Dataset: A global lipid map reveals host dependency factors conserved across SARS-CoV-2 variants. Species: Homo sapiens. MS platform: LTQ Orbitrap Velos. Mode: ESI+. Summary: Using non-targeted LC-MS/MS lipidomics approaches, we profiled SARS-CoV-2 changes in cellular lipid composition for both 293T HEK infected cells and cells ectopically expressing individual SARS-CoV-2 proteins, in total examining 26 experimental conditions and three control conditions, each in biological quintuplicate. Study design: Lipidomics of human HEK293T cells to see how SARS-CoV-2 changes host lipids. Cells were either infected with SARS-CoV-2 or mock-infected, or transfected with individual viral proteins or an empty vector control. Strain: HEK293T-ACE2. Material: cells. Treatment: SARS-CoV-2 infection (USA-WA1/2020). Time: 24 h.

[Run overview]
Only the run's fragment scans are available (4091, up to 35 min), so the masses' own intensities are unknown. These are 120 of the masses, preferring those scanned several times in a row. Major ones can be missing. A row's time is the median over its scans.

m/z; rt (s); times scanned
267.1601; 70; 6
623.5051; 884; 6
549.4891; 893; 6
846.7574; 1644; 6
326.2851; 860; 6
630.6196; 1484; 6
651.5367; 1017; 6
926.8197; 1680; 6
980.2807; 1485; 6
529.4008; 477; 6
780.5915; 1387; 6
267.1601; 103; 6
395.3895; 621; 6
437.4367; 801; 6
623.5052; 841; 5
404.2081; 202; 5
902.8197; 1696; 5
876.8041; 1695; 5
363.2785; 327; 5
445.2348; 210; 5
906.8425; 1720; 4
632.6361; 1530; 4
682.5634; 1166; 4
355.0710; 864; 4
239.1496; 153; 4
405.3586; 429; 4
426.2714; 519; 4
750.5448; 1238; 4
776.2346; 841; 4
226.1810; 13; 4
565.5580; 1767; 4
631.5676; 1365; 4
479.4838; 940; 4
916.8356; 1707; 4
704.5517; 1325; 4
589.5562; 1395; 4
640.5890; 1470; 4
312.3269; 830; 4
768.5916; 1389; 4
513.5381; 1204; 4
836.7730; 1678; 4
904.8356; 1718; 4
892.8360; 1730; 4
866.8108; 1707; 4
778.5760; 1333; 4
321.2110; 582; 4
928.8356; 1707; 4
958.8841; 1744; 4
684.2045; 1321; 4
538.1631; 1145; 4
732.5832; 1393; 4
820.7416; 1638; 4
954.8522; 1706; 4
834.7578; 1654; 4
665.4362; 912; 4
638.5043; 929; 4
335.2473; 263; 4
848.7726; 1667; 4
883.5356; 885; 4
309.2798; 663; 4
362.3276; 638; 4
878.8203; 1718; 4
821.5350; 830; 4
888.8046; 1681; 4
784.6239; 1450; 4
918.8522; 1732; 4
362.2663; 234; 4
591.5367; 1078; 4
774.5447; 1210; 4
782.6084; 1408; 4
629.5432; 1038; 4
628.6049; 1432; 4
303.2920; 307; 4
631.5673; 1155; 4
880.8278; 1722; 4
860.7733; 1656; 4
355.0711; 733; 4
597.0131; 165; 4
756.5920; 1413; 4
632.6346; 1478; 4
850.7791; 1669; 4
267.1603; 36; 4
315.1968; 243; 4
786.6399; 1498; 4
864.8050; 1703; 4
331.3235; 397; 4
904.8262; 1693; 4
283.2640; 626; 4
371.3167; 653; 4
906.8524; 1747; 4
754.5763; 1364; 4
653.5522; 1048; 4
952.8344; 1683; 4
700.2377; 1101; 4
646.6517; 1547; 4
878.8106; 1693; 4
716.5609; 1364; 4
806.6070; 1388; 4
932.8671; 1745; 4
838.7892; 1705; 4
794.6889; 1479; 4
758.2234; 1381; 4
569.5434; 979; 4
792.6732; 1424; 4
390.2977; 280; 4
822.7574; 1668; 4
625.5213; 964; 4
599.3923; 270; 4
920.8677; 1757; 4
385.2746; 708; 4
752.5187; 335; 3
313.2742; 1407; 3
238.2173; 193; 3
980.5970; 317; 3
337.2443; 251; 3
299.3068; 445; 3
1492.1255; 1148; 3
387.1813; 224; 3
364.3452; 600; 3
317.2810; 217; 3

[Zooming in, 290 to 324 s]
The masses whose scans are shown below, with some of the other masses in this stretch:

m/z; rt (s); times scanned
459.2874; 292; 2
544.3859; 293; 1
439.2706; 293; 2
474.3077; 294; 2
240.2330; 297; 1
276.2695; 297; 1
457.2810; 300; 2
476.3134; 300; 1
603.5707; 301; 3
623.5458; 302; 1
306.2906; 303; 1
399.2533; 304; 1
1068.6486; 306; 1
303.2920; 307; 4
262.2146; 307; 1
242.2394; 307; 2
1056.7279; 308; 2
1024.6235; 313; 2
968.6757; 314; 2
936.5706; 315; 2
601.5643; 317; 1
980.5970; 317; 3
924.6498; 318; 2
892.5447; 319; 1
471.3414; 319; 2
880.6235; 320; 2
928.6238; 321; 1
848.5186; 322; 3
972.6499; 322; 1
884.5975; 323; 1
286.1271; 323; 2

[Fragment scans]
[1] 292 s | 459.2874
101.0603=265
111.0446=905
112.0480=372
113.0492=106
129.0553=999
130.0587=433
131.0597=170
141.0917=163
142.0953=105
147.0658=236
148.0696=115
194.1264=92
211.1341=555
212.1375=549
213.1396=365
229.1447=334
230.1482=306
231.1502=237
Fragments with one fitting formula: 147.0658 C6H11O4+, 141.0917 C8H13O2+, 129.0553 C6H9O3+, 111.0446 C6H7O2+, 101.0603 C5H9O2+.

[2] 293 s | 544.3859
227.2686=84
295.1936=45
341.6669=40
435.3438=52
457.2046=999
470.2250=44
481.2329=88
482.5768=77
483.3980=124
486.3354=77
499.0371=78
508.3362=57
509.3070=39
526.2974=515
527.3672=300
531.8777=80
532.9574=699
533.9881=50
Tentative composition C29H54NO8+. This scan alone may not settle the call. Some main peaks are unassigned, so the spectrum may be mixed.

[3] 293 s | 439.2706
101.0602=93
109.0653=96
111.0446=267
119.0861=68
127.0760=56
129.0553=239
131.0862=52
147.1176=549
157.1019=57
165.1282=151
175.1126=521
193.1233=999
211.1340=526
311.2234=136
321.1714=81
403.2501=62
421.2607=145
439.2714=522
Composition C24H39O7+; not identified further. Estimated probability 0.96.
Peaks: m/z 439.2714 C24H39O7+ precursor; m/z 421.2607 C24H37O6+ (H2O lost); m/z 403.2501 C24H35O5+ (2 H2O lost); m/z 321.1714 C18H25O5+; m/z 311.2234 C18H31O4+; m/z 211.1340 C12H19O3+; m/z 193.1233 C12H17O2+; m/z 175.1126 C12H15O+; m/z 165.1282 C11H17O+; m/z 157.1019 C12H13+; m/z 147.1176 C11H15+; m/z 131.0862 C10H11+; m/z 129.0553 C6H9O3+; m/z 127.0760 C7H11O2+; m/z 119.0861 C9H11+; m/z 111.0446 C6H7O2+; m/z 109.0653 C7H9O+; m/z 101.0602 C5H9O2+

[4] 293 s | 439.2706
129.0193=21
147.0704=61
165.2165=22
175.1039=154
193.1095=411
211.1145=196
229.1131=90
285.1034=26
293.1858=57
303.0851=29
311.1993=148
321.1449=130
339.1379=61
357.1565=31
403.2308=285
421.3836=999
Composition C24H39O7+; not identified further. This scan alone may not settle the call. Some main peaks are unassigned, so the spectrum may be mixed.

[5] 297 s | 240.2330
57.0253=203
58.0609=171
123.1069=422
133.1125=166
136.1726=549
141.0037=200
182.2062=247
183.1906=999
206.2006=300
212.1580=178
Tentative composition C15H30NO+. This scan alone may not settle the call. Some main peaks are unassigned, so the spectrum may be mixed.

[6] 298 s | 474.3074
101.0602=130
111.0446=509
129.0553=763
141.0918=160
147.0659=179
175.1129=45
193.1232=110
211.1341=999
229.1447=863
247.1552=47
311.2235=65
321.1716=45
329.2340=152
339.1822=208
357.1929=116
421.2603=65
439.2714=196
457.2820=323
Composition C24H44NO8+; not identified further. Estimated probability 0.97.
Peaks: m/z 457.2820 C24H41O8+ (NH3 lost); m/z 439.2714 C24H39O7+ (H2O + NH3 lost); m/z 421.2603 C24H37O6+ (2 H2O + NH3 lost); m/z 357.1929 C18H29O7+; m/z 329.2340 C18H33O5+; m/z 311.2235 C18H31O4+; m/z 247.1552 C12H23O5+; m/z 229.1447 C12H21O4+; m/z 211.1341 C12H19O3+; m/z 193.1232 C12H17O2+; m/z 175.1129 C12H15O+; m/z 147.0659 C6H11O4+; m/z 141.0918 C8H13O2+; m/z 129.0553 C6H9O3+; m/z 111.0446 C6H7O2+; m/z 101.0602 C5H9O2+

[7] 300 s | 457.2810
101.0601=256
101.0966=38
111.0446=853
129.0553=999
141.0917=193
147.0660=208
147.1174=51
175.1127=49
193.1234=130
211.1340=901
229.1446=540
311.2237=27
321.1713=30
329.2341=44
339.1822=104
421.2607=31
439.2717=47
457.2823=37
Tentative composition C24H41O8+. Estimated probability 0.82.
Peaks: m/z 457.2823 C24H41O8+ precursor; m/z 439.2717 C24H39O7+ (H2O lost); m/z 339.1822 C18H27O6+; m/z 329.2341 C18H33O5+; m/z 229.1446 C12H21O4+; m/z 211.1340 C12H19O3+; m/z 193.1234 C12H17O2+; m/z 175.1127 C12H15O+; m/z 147.1174 C11H15+; m/z 147.0660 C6H11O4+; m/z 141.0917 C8H13O2+; m/z 129.0553 C6H9O3+; m/z 111.0446 C6H7O2+; m/z 101.0601 C5H9O2+

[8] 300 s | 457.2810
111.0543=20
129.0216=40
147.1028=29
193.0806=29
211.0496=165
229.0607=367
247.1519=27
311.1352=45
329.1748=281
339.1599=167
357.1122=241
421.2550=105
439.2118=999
Tentative composition C24H41O8+. This scan alone may not settle the call. Some main peaks are unassigned, so the spectrum may be mixed.

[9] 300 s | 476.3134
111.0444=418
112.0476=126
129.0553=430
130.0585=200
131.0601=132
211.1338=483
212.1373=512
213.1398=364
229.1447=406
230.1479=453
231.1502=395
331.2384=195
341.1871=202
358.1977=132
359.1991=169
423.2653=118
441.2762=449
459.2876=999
Tentative composition C24H44NO8+. The selected precursor is its M+2 isotope peak.

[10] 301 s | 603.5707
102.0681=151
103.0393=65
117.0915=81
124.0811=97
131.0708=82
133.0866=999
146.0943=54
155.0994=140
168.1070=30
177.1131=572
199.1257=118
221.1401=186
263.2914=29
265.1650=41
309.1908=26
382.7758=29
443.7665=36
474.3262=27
Fragments with one fitting formula: 133.0866 C6H13O3+, 131.0708 C6H11O3+, 117.0915 C6H13O2+, 103.0393 C4H7O3+. Possible markers: 133.0866 (polyethylene glycol unit). Tentative formulas, best first: C35H75N2O5+, score 0.10.

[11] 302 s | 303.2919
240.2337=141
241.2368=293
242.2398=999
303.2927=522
Tentative composition C17H37N2O2+. The selected precursor is its M+2 isotope peak.

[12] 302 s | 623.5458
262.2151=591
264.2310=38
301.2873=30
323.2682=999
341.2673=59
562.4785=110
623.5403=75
Tentative composition C34H72N4NaO4+. This ion alone may not settle the call. Estimated probability 0.64.
Peaks: m/z 623.5403 C34H72N4NaO4+ precursor; m/z 341.2673 C18H38NaO4+; m/z 323.2682 C17H36N2NaO2+; m/z 262.2151 C15H29NNaO+

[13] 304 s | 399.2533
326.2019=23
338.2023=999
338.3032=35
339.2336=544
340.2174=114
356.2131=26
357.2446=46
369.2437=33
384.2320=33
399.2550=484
Precursor loses C2H4O2 to 339.2336. Tentative formulas, best first: C17H39N2O6S+, score 0.11.

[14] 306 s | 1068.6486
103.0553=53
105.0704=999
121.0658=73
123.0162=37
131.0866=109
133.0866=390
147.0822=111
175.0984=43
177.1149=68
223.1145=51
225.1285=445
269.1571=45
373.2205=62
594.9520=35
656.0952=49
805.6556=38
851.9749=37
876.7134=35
Fragments with one fitting formula: 133.0866 C6H13O3+, 131.0866 C10H11+, 121.0658 C8H9O+, 105.0704 C8H9+, 103.0553 C8H7+. Possible markers: 133.0866 (polyethylene glycol unit).

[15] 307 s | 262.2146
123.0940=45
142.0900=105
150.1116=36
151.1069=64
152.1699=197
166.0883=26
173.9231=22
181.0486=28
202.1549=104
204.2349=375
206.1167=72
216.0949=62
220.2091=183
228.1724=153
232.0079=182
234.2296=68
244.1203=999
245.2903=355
Tentative composition C15H29NNaO+. This ion alone may not settle the call. Some main peaks are unassigned, so the spectrum may be mixed.

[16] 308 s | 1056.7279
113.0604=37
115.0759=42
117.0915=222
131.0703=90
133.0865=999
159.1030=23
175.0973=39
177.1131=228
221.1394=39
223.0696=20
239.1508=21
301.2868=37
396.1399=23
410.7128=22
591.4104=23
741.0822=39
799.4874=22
Fragments with one fitting formula: 133.0865 C6H13O3+, 117.0915 C6H13O2+. Possible markers: 133.0865 (polyethylene glycol unit).

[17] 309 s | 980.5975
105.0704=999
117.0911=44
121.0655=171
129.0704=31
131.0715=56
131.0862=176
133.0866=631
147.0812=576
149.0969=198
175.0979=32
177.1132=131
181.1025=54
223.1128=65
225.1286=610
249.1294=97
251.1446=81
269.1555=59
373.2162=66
Fragments with one fitting formula: 149.0969 C10H13O+, 133.0866 C6H13O3+, 131.0862 C10H11+, 131.0715 C6H11O3+, 121.0655 C8H9O+, 105.0704 C8H9+. Possible markers: 133.0866 (polyethylene glycol unit).

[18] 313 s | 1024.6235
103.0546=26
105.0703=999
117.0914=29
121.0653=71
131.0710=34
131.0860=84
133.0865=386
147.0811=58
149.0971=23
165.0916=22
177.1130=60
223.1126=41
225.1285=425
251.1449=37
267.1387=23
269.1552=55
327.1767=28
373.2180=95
Fragments with one fitting formula: 133.0865 C6H13O3+, 131.0860 C10H11+, 121.0653 C8H9O+, 105.0703 C8H9+. Possible markers: 133.0865 (polyethylene glycol unit).

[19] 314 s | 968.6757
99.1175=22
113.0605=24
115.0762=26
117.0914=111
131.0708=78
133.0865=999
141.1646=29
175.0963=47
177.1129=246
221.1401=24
C46H98NO19+; most likely C46H94O19 as [M+NH4]+. No structure assigned. Estimated probability 0.95. Likely class: Organooxygen compounds.
Structure candidates for C46H94O19 [M+NH4]+, most likely first: CCCCCCCCCCOCCOCCOCCOCCOCCOCCOCCOCCOCCOCCOCCOCCOCCOCCOCCOCCOCCOCCO 0.45; other 0.55
Peaks: m/z 177.1129 C8H17O4+; m/z 175.0963 C8H15O4+; m/z 133.0865 C6H13O3+; m/z 131.0708 C6H11O3+; m/z 117.0914 C6H13O2+

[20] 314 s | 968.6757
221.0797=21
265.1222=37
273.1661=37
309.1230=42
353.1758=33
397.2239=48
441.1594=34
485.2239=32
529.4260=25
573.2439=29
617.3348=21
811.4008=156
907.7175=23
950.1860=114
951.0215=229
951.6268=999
Composition C46H98NO19+; not identified further. This scan alone may not settle the call.

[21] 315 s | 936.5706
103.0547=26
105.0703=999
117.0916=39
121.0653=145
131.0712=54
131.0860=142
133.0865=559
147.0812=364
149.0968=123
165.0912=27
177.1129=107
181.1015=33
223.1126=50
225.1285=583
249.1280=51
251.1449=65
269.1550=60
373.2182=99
Fragments with one fitting formula: 149.0968 C10H13O+, 133.0865 C6H13O3+, 131.0860 C10H11+, 131.0712 C6H11O3+, 121.0653 C8H9O+, 105.0703 C8H9+. Possible markers: 133.0865 (polyethylene glycol unit).

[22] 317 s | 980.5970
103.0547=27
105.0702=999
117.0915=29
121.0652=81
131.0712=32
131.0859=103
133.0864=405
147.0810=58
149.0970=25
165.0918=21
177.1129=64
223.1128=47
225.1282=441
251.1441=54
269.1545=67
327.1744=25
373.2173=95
Fragments with one fitting formula: 133.0864 C6H13O3+, 131.0859 C10H11+, 121.0652 C8H9O+, 105.0702 C8H9+. Possible markers: 133.0864 (polyethylene glycol unit).

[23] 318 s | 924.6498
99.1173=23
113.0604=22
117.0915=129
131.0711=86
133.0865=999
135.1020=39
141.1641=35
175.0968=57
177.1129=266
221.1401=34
Fragments with one fitting formula: 133.0865 C6H13O3+, 131.0711 C6H11O3+, 117.0915 C6H13O2+. Possible markers: 133.0865 (polyethylene glycol unit).

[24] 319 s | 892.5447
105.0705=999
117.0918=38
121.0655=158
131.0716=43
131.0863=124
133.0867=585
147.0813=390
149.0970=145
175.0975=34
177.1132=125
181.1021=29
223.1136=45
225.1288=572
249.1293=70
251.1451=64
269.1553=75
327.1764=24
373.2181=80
Tentative composition C48H78NO14+. Estimated probability 0.59.
Structure candidates for C48H74O14 [M+NH4]+, most likely first: CC(c1ccccc1)c1ccc(OCCOCCOCCOCCOCCOCCOCCOCCOCCOCCOCCOCCOCCO)c(C(C)c2ccccc2)c1 0.23; other 0.77
Peaks: m/z 373.2181 C26H29O2+; m/z 269.1553 C18H21O2+; m/z 251.1451 C18H19O+; m/z 249.1293 C18H17O+; m/z 225.1288 C16H17O+; m/z 223.1136 C16H15O+; m/z 149.0970 C10H13O+; m/z 147.0813 C10H11O+; m/z 131.0863 C10H11+; m/z 131.0716 C6H11O3+; m/z 121.0655 C8H9O+; m/z 105.0705 C8H9+

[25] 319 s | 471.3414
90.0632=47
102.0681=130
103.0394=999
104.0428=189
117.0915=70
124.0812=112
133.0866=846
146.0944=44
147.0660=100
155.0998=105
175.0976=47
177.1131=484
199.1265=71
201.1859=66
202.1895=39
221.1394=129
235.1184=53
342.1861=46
Fragments with one fitting formula: 147.0660 C6H11O4+, 133.0866 C6H13O3+, 117.0915 C6H13O2+, 103.0394 C4H7O3+. Possible markers: 133.0866 (polyethylene glycol unit).

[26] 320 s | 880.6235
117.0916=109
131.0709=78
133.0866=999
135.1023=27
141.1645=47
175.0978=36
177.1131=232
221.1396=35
Fragments with one fitting formula: 133.0866 C6H13O3+, 131.0709 C6H11O3+, 117.0916 C6H13O2+. Possible markers: 133.0866 (polyethylene glycol unit).

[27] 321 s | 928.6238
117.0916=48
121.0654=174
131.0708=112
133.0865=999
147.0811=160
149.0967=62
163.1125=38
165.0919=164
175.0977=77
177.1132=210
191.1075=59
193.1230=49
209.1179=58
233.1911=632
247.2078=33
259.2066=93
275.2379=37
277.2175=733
C46H90NO17+; most likely C46H86O17 as [M+NH4]+. No structure assigned. Estimated probability 0.76.
Structure candidates for C46H86O17 [M+NH4]+, most likely first: CC(C)(C)CC(C)(C)c1ccc(OCCOCCOCCOCCOCCOCCOCCOCCOCCOCCOCCOCCOCCOCCOCCOCCO)cc1 0.27; CCCCCCCCc1ccc(OCCOCCOCCOCCOCCOCCOCCOCCOCCOCCOCCOCCOCCOCCOCCOCCO)cc1 0.13; other 0.60
Peaks: m/z 277.2175 C18H29O2+; m/z 259.2066 C18H27O+; m/z 233.1911 C16H25O+; m/z 209.1179 C12H17O3+; m/z 193.1230 C12H17O2+; m/z 191.1075 C12H15O2+; m/z 177.1132 C8H17O4+; m/z 175.0977 C8H15O4+; m/z 165.0919 C10H13O2+; m/z 149.0967 C10H13O+; m/z 147.0811 C10H11O+; m/z 133.0865 C6H13O3+; m/z 131.0708 C6H11O3+; m/z 121.0654 C8H9O+; m/z 117.0916 C6H13O2+

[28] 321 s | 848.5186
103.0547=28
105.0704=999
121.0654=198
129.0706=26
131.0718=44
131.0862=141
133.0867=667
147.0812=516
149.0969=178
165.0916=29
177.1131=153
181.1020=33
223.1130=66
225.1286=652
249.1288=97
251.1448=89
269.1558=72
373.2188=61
Tentative composition C46H74NO13+. Estimated probability 0.56.
Peaks: m/z 373.2188 C26H29O2+; m/z 269.1558 C18H21O2+; m/z 251.1448 C18H19O+; m/z 249.1288 C18H17O+; m/z 225.1286 C16H17O+; m/z 223.1130 C16H15O+; m/z 149.0969 C10H13O+; m/z 147.0812 C10H11O+; m/z 131.0862 C10H11+; m/z 131.0718 C6H11O3+; m/z 121.0654 C8H9O+; m/z 105.0704 C8H9+

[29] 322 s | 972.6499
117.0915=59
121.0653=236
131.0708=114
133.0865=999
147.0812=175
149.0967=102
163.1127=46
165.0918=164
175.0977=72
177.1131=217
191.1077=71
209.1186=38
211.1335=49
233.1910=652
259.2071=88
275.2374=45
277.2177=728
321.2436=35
C48H94NO18+; most likely C48H90O18 as [M+NH4]+. No structure assigned. Estimated probability 0.71.
Structure candidates for C48H90O18 [M+NH4]+, most likely first: CC(C)(C)CC(C)(C)c1ccc(OCCOCCOCCOCCOCCOCCOCCOCCOCCOCCOCCOCCOCCOCCOCCOCCOCCO)cc1 0.20; CCCCCCCCc1ccc(OCCOCCOCCOCCOCCOCCOCCOCCOCCOCCOCCOCCOCCOCCOCCOCCOCCO)cc1 0.18; other 0.62
Peaks: m/z 277.2177 C18H29O2+; m/z 275.2374 C19H31O+; m/z 259.2071 C18H27O+; m/z 233.1910 C16H25O+; m/z 211.1335 C12H19O3+; m/z 191.1077 C12H15O2+; m/z 177.1131 C8H17O4+; m/z 175.0977 C8H15O4+; m/z 165.0918 C10H13O2+; m/z 163.1127 C11H15O+; m/z 149.0967 C10H13O+; m/z 147.0812 C10H11O+; m/z 133.0865 C6H13O3+; m/z 131.0708 C6H11O3+; m/z 121.0653 C8H9O+; m/z 117.0915 C6H13O2+

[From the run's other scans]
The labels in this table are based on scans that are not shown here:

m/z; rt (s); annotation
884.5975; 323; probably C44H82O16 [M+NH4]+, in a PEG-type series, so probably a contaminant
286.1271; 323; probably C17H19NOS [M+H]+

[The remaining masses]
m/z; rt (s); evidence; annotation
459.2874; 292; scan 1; unknown
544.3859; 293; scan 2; tentatively C29H54NO8+ (the spectrum may be mixed)
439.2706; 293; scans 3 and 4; C24H39O7+
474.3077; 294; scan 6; C24H44NO8+
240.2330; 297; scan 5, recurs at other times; tentatively C15H30NO+ (the spectrum may be mixed) (perhaps background, or a peak's tail)
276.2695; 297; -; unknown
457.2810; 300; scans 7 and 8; tentatively C24H41O8+
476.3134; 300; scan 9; perhaps an isotope peak of C24H44NO8+
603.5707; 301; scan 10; unknown
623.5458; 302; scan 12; tentatively C34H72N4NaO4+
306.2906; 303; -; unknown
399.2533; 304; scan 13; unknown
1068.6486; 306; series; likely an ethoxylated polymer, in a series 44.026 Da apart in neutral mass
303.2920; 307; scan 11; perhaps an isotope peak of C17H37N2O2+
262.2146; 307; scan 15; tentatively C15H29NNaO+ (the spectrum may be mixed)
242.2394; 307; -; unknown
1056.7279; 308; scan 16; unknown
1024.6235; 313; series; likely an ethoxylated polymer, in a series 44.026 Da apart in neutral mass
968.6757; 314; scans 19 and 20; probably C46H94O19 [M+NH4]+, in a PEG-type series, so probably a contaminant
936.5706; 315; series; likely an ethoxylated polymer, in a series 44.026 Da apart in neutral mass
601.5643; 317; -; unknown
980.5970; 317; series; likely an ethoxylated polymer, in a series 44.026 Da apart in neutral mass
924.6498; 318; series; likely an ethoxylated polymer, in a series 44.026 Da apart in neutral mass
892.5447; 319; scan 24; tentatively C48H78NO14+, in a PEG-type series, so probably a contaminant
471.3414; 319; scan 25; unknown
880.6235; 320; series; likely an ethoxylated polymer, in a series 44.026 Da apart in neutral mass
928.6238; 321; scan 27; probably C46H86O17 [M+NH4]+, in a PEG-type series, so probably a contaminant
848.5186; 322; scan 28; tentatively C46H74NO13+, in a PEG-type series, so probably a contaminant
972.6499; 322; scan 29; probably C48H90O18 [M+NH4]+, in a PEG-type series, so probably a contaminant